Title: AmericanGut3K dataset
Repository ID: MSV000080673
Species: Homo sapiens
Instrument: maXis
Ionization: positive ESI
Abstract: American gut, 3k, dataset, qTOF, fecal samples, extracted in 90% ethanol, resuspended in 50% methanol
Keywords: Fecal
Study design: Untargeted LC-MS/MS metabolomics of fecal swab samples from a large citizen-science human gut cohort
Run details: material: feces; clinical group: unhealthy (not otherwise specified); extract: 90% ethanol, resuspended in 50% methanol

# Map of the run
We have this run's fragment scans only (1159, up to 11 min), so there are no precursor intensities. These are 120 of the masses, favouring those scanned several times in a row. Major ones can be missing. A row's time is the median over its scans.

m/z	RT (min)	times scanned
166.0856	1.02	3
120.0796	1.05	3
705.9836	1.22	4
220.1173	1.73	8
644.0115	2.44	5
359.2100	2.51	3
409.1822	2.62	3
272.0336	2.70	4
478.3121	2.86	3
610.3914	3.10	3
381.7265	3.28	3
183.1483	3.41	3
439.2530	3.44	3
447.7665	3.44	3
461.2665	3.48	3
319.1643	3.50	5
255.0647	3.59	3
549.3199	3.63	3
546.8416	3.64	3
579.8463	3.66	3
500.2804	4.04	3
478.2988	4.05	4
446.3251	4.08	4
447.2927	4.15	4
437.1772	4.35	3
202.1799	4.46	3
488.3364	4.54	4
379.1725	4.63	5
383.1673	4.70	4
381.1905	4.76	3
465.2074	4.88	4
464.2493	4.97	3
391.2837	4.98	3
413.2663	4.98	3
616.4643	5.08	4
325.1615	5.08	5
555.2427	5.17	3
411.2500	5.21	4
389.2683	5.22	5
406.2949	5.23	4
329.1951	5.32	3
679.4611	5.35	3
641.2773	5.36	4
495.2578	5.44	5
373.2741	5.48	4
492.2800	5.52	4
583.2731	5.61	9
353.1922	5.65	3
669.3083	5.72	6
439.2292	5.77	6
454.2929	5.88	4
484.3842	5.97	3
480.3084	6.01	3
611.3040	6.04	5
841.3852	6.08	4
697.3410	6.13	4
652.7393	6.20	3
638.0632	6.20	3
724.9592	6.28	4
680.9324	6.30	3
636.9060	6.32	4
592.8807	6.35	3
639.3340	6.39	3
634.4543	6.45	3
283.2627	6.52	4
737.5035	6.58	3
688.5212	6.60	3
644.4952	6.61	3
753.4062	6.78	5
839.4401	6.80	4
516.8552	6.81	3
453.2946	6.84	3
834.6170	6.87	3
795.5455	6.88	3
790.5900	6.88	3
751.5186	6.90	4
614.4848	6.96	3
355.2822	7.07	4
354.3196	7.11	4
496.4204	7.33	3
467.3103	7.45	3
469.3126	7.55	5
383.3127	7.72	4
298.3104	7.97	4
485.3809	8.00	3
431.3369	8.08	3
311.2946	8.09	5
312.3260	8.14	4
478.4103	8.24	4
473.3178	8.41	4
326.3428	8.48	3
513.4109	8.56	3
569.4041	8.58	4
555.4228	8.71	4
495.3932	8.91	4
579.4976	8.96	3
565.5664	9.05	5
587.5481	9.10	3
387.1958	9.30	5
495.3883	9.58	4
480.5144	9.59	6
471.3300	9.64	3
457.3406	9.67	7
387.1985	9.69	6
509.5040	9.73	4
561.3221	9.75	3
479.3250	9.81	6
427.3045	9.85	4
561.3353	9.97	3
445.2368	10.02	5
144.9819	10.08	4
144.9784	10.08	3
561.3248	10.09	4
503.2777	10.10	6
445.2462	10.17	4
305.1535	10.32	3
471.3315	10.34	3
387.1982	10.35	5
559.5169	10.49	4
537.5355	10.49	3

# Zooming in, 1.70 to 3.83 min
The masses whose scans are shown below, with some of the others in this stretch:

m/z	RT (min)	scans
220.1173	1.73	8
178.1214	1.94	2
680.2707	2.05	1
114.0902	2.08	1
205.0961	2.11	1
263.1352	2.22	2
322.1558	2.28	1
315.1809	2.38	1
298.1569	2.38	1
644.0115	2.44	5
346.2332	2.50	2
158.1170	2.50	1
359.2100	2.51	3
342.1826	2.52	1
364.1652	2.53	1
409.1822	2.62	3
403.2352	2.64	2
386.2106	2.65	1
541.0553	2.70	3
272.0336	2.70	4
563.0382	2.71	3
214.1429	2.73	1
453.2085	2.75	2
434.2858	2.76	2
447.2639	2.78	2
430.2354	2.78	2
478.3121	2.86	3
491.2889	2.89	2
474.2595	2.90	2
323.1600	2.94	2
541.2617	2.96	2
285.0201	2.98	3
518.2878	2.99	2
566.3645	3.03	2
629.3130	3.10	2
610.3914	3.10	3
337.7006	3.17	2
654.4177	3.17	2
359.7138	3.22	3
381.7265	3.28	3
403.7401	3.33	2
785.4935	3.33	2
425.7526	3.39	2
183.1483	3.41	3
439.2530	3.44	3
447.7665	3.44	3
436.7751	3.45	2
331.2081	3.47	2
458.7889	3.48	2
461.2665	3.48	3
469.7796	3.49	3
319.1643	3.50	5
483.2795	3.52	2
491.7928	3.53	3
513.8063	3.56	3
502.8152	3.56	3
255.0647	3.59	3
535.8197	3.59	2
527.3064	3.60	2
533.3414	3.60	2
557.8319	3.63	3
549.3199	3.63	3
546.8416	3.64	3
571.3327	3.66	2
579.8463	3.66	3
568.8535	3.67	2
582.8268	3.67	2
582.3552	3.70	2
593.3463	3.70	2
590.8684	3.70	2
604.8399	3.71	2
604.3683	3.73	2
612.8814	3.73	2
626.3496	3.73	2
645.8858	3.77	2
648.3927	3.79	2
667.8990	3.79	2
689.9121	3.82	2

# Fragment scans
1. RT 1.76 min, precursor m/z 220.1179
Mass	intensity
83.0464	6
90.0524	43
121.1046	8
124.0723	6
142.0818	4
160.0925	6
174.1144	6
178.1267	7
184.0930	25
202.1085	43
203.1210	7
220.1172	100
The ion is C9H18NO5+. A better scan would help confirm this.

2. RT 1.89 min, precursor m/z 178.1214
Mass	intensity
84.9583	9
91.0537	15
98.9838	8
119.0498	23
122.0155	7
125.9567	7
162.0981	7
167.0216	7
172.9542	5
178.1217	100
The ion is C11H16NO+. A better scan would help confirm this.

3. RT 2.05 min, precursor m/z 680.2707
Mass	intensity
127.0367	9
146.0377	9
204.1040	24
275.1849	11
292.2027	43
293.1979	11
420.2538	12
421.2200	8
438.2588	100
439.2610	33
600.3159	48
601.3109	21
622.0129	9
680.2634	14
Best ion formula, uncertain: C31H47NNaO12S+. Estimated probability 0.63.
Peaks:
680.2634 = C31H47NNaO12S+ (precursor)
600.3159 = C31H47NNaO9+ loss of SO3
438.2588 = C25H37NNaO4+
293.1979 = C17H27NO3+•
292.2027 = C19H27NNa+
275.1849 = C14H27O5+
204.1040 = C9H18NO2S+
127.0367 = C4H8NaO3+

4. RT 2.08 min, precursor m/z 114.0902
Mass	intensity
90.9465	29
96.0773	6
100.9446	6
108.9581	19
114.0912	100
Reads as inorganic or metal-containing ion. A better scan would help confirm this. Estimated probability 0.59.

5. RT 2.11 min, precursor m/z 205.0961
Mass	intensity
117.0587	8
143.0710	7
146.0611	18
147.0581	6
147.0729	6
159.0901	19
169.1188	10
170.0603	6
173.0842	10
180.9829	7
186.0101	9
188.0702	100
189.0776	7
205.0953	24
[M+H]+ of C11H12N2O2, probably Tryptophan, NC(Cc1c[nH]c2ccccc12)C(=O)O. Estimated probability 0.86. Likely class: Indoles and derivatives. A better scan would help confirm this.
Structure candidates for C11H12N2O2 [M+H]+, most likely first:
Tryptophan, NC(Cc1c[nH]c2ccccc12)C(=O)O, p=0.86
other, p=0.14
Peaks:
205.0953 = C11H13N2O2+ (precursor)
188.0702 = C11H10NO2+ loss of NH3
170.0603 = C11H8NO+ loss of H2O + NH3

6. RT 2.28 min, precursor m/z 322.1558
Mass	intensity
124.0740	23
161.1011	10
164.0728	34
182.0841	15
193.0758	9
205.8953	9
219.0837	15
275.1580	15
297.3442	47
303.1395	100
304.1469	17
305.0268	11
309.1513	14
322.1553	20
Best ion formula, uncertain: C19H20N3O2+. A better scan would help confirm this.

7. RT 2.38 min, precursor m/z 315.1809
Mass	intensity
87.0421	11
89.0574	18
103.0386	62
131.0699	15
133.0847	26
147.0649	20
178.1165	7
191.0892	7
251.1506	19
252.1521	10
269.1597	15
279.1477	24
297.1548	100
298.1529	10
Likely magnesium adduct ion: MgC15H31O3S+. Estimated probability 0.50.

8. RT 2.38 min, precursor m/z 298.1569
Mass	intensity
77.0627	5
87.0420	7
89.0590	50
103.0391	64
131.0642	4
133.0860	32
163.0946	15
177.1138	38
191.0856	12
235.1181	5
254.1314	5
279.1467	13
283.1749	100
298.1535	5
Fragments with one fitting formula: 89.0590 C4H9O2+. Commonly read as 89.0590 (polyethylene glycol unit), though other structures fit.

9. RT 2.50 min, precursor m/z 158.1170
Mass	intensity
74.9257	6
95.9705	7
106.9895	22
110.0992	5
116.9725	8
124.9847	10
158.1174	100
Best ion formula, uncertain: C8H16NO2+. A better scan would help confirm this.

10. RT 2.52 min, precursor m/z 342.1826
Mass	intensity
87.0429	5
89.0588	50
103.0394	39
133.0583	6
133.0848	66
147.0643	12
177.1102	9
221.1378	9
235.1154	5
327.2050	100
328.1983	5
Likely magnesium adduct ion: MgC18H28N3S+. Estimated probability 0.64.

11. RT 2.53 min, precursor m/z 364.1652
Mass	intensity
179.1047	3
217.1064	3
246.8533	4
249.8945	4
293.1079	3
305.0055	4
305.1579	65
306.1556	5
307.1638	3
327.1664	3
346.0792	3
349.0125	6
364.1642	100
Best ion formula, uncertain: C21H22N3O3+. A better scan would help confirm this.

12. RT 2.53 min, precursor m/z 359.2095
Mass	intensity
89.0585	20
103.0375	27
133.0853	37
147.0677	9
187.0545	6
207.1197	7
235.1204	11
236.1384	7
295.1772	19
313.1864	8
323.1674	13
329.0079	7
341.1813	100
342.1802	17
Likely magnesium adduct ion: MgC17H35O4S+. Estimated probability 0.81.

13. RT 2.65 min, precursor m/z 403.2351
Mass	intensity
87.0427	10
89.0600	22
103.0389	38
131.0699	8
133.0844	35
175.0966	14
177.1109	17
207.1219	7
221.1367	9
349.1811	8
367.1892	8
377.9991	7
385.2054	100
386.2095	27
Likely magnesium adduct ion: MgC14H36N4O6Na+. Estimated probability 0.73.

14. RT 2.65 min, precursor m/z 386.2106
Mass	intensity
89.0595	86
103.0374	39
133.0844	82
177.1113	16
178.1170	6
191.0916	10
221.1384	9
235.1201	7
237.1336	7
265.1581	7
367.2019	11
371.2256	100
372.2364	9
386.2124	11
Likely magnesium adduct ion: MgC13H34N2O9+. A better scan would help confirm this. Estimated probability 0.70.

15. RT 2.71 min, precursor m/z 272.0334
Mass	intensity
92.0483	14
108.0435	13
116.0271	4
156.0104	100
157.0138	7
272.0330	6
[M+H]+ of C9H10N4O2S2; best candidate, uncertain: sulfamethizole, Cc1nnc(NS(=O)(=O)c2ccc(N)cc2)s1. What was isolated is the M+1 isotope of that ion. Estimated probability 0.53.

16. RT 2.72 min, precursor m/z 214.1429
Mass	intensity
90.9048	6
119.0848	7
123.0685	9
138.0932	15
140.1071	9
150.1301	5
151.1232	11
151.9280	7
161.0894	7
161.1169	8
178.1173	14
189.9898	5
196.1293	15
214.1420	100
The ion is C11H20NO3+. A better scan would help confirm this.

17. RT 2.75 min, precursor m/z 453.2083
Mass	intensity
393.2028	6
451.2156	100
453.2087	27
Best ion formula, uncertain: C24H31F2O6+. A better scan would help confirm this. Much of the strong signal is not assigned to this ion.

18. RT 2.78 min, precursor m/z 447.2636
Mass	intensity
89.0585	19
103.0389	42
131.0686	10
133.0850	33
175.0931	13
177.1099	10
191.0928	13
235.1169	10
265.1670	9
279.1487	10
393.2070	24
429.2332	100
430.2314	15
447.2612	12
Fragments with one fitting formula: 103.0389 C4H7O3+, 89.0585 C4H9O2+. Commonly read as 89.0585 (polyethylene glycol unit), though other structures fit.

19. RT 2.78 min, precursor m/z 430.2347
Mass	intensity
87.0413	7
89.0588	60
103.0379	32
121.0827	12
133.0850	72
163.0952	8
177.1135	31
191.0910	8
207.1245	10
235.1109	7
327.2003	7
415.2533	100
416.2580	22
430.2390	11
Fragments with one fitting formula: 103.0379 C4H7O3+, 89.0588 C4H9O2+. Commonly read as 89.0588 (polyethylene glycol unit), though other structures fit.

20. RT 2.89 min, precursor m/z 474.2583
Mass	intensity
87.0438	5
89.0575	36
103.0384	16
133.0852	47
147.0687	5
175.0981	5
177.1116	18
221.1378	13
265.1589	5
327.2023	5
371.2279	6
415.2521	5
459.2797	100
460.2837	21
Fragments with one fitting formula: 103.0384 C4H7O3+, 87.0438 C4H7O2+.

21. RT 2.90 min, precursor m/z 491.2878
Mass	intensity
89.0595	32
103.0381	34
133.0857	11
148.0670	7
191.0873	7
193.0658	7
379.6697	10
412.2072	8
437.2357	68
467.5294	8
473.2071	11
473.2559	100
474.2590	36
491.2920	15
Fragments with one fitting formula: 103.0381 C4H7O3+, 89.0595 C4H9O2+. Commonly read as 89.0595 (polyethylene glycol unit), though other structures fit.

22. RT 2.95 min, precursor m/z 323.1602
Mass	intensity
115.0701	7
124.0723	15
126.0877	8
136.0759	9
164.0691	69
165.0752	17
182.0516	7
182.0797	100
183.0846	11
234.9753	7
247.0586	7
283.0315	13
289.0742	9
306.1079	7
Best ion formula, uncertain: C16H23N2O5+. A better scan would help confirm this.

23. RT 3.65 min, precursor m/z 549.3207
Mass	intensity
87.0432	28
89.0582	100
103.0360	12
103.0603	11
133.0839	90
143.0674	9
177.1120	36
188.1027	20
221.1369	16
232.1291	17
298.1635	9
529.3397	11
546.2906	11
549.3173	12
Fragments with one fitting formula: 87.0432 C4H7O2+.

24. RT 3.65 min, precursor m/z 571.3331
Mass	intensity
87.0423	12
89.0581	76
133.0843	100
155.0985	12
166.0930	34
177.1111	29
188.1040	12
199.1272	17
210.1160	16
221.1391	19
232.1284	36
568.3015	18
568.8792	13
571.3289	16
Best ion formula, uncertain: C26H51O13+. Another ion of the same compound would help confirm this. Much of the strong signal is not assigned to this ion.

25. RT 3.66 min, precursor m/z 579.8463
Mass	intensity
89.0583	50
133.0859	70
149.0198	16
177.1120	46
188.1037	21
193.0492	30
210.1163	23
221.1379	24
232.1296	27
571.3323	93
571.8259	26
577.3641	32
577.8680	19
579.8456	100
Fragments with one fitting formula: 133.0859 C6H13O3+. Commonly read as 133.0859 (polyethylene glycol unit), though other structures fit.

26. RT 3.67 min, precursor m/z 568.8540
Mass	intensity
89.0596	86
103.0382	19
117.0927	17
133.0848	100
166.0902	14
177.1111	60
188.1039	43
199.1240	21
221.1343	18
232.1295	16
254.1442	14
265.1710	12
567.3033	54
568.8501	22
Fragments with one fitting formula: 103.0382 C4H7O3+, 89.0596 C4H9O2+. Commonly read as 89.0596 (polyethylene glycol unit), though other structures fit.

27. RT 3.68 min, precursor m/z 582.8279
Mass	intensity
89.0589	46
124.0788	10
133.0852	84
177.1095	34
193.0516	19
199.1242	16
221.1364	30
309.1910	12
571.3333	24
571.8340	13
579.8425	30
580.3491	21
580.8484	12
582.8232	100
Fragments with one fitting formula: 89.0589 C4H9O2+. Commonly read as 89.0589 (polyethylene glycol unit), though other structures fit.

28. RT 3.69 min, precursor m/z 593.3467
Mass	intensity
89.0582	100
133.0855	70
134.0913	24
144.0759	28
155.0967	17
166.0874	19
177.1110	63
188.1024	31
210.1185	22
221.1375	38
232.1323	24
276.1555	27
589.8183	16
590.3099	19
Fragments with one fitting formula: 144.0759 C5H10N3O2+.

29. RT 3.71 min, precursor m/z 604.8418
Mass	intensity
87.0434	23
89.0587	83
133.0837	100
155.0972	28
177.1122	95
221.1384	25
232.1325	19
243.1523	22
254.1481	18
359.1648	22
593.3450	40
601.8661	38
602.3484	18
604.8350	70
Fragments with one fitting formula: 89.0587 C4H9O2+, 87.0434 C4H7O2+. Commonly read as 89.0587 (polyethylene glycol unit), though other structures fit.

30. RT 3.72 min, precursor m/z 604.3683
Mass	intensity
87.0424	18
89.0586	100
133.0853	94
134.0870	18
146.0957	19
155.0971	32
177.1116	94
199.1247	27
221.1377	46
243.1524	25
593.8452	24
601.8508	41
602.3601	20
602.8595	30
Best ion formula, uncertain: C30H54NO11+. A better scan would help confirm this. Estimated probability 0.82.
Peaks:
221.1377 = C10H21O5+
177.1116 = C8H17O4+
146.0957 = C10H12N+
133.0853 = C6H13O3+
89.0586 = C4H9O2+

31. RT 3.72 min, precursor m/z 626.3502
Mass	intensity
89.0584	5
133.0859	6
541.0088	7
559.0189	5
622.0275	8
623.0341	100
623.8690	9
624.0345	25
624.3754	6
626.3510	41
Best ion formula, uncertain: C30H53NNaO11+. Another ion of the same compound would help confirm this. Much of the strong signal is not assigned to this ion.

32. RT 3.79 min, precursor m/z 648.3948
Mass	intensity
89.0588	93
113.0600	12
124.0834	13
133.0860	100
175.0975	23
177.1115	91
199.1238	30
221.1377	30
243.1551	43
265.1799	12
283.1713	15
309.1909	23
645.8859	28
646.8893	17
Best ion formula, uncertain: C32H58NO12+. A better scan would help confirm this. Estimated probability 0.80.
Peaks:
309.1909 = C14H29O7+
265.1799 = C16H25O3+
221.1377 = C10H21O5+
177.1115 = C8H17O4+
133.0860 = C6H13O3+
113.0600 = C6H9O2+
89.0588 = C4H9O2+

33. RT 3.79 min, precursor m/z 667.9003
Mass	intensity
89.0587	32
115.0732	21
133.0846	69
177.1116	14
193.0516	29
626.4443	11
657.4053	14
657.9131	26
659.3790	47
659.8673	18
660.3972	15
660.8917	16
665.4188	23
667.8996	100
Fragments with one fitting formula: 89.0587 C4H9O2+. Commonly read as 89.0587 (polyethylene glycol unit), though other structures fit.

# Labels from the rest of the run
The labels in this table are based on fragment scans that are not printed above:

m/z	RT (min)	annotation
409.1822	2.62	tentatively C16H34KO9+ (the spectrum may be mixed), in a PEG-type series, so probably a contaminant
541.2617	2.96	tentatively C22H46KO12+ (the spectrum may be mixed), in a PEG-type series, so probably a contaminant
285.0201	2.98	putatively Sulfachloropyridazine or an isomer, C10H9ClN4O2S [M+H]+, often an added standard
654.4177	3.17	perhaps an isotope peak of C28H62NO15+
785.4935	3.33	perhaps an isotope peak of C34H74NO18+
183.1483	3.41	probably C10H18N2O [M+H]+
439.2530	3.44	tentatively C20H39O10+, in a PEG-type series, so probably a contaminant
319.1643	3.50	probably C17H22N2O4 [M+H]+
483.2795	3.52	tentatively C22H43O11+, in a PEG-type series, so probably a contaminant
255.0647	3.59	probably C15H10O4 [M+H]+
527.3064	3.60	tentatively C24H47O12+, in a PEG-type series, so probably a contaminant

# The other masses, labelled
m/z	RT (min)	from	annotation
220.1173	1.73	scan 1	probably C9H18NO5+
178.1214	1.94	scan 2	probably C11H16NO+
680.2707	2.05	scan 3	tentatively C31H47NNaO12S+
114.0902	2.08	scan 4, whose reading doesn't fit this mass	unlabelled
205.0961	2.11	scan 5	likely Tryptophan, C11H12N2O2 [M+H]+
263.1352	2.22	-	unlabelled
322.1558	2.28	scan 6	tentatively C19H20N3O2+
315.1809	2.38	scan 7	probably a magnesium adduct ion
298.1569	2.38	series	likely a PEG-type polymer or detergent, in a series 44.026 Da apart in neutral mass
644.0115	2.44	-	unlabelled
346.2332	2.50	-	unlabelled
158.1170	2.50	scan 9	tentatively C8H16NO2+
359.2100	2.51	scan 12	probably a magnesium adduct ion
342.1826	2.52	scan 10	probably a magnesium adduct ion, in a PEG-type series, so probably a contaminant
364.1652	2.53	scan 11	tentatively C21H22N3O3+
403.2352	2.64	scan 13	probably a magnesium adduct ion
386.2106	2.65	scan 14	probably a magnesium adduct ion, in a PEG-type series, so probably a contaminant
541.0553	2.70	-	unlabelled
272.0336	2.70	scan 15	perhaps an isotope peak of C9H11N4O2S2+
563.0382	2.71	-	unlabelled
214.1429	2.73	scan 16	probably C11H20NO3+
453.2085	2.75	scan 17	tentatively C24H31F2O6+ (the spectrum may be mixed), in a PEG-type series, so probably a contaminant
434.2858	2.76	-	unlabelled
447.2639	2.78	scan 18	unlabelled
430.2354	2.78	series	likely a PEG-type polymer or detergent, in a series 44.026 Da apart in neutral mass
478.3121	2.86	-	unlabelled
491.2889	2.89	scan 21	unlabelled
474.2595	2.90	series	likely a PEG-type polymer or detergent, in a series 44.026 Da apart in neutral mass
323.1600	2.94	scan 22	tentatively C16H23N2O5+
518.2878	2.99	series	likely a PEG-type polymer or detergent, in a series 44.026 Da apart in neutral mass
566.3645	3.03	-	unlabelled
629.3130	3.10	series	likely a PEG-type polymer or detergent, in a series 44.026 Da apart in neutral mass
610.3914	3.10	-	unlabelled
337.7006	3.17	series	likely a PEG-type polymer or detergent, in a series 44.026 Da apart in neutral mass
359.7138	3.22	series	likely a PEG-type polymer or detergent, in a series 44.026 Da apart in neutral mass
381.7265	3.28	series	likely a PEG-type polymer or detergent, in a series 44.026 Da apart in neutral mass
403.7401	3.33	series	likely a PEG-type polymer or detergent, in a series 44.026 Da apart in neutral mass
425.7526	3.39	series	likely a PEG-type polymer or detergent, in a series 44.026 Da apart in neutral mass
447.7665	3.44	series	likely a PEG-type polymer or detergent, in a series 44.026 Da apart in neutral mass
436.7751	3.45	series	likely a PEG-type polymer or detergent, in a series 44.026 Da apart in neutral mass
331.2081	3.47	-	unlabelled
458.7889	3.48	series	likely a PEG-type polymer or detergent, in a series 44.026 Da apart in neutral mass
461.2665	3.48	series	likely a PEG-type polymer or detergent, in a series 44.026 Da apart in neutral mass
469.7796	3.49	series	likely a PEG-type polymer or detergent, in a series 44.026 Da apart in neutral mass
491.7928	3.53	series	likely a PEG-type polymer or detergent, in a series 44.026 Da apart in neutral mass
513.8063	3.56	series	likely a PEG-type polymer or detergent, in a series 44.026 Da apart in neutral mass
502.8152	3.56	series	likely a PEG-type polymer or detergent, in a series 44.026 Da apart in neutral mass
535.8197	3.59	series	likely a PEG-type polymer or detergent, in a series 44.026 Da apart in neutral mass
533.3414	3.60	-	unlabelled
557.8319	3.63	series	likely a PEG-type polymer or detergent, in a series 44.026 Da apart in neutral mass
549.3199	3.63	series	likely a PEG-type polymer or detergent, in a series 44.026 Da apart in neutral mass
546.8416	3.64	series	likely a PEG-type polymer or detergent, in a series 44.026 Da apart in neutral mass
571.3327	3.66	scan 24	tentatively C26H51O13+ (the spectrum may be mixed), in a PEG-type series, so probably a contaminant
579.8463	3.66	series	likely a PEG-type polymer or detergent, in a series 44.026 Da apart in neutral mass
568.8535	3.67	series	likely a PEG-type polymer or detergent, in a series 44.026 Da apart in neutral mass
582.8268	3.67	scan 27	unlabelled
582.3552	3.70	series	likely a PEG-type polymer or detergent, in a series 44.026 Da apart in neutral mass
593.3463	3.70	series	likely a PEG-type polymer or detergent, in a series 44.026 Da apart in neutral mass
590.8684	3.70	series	likely a PEG-type polymer or detergent, in a series 44.026 Da apart in neutral mass
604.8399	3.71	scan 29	unlabelled
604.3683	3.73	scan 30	tentatively C30H54NO11+, in a PEG-type series, so probably a contaminant
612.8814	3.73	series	likely a PEG-type polymer or detergent, in a series 44.026 Da apart in neutral mass
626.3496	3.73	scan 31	tentatively C30H53NNaO11+ (the spectrum may be mixed)
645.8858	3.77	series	likely a PEG-type polymer or detergent, in a series 44.026 Da apart in neutral mass
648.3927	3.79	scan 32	tentatively C32H58NO12+, in a PEG-type series, so probably a contaminant
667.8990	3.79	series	likely a PEG-type polymer or detergent, in a series 44.026 Da apart in neutral mass
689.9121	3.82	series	likely a PEG-type polymer or detergent, in a series 44.026 Da apart in neutral mass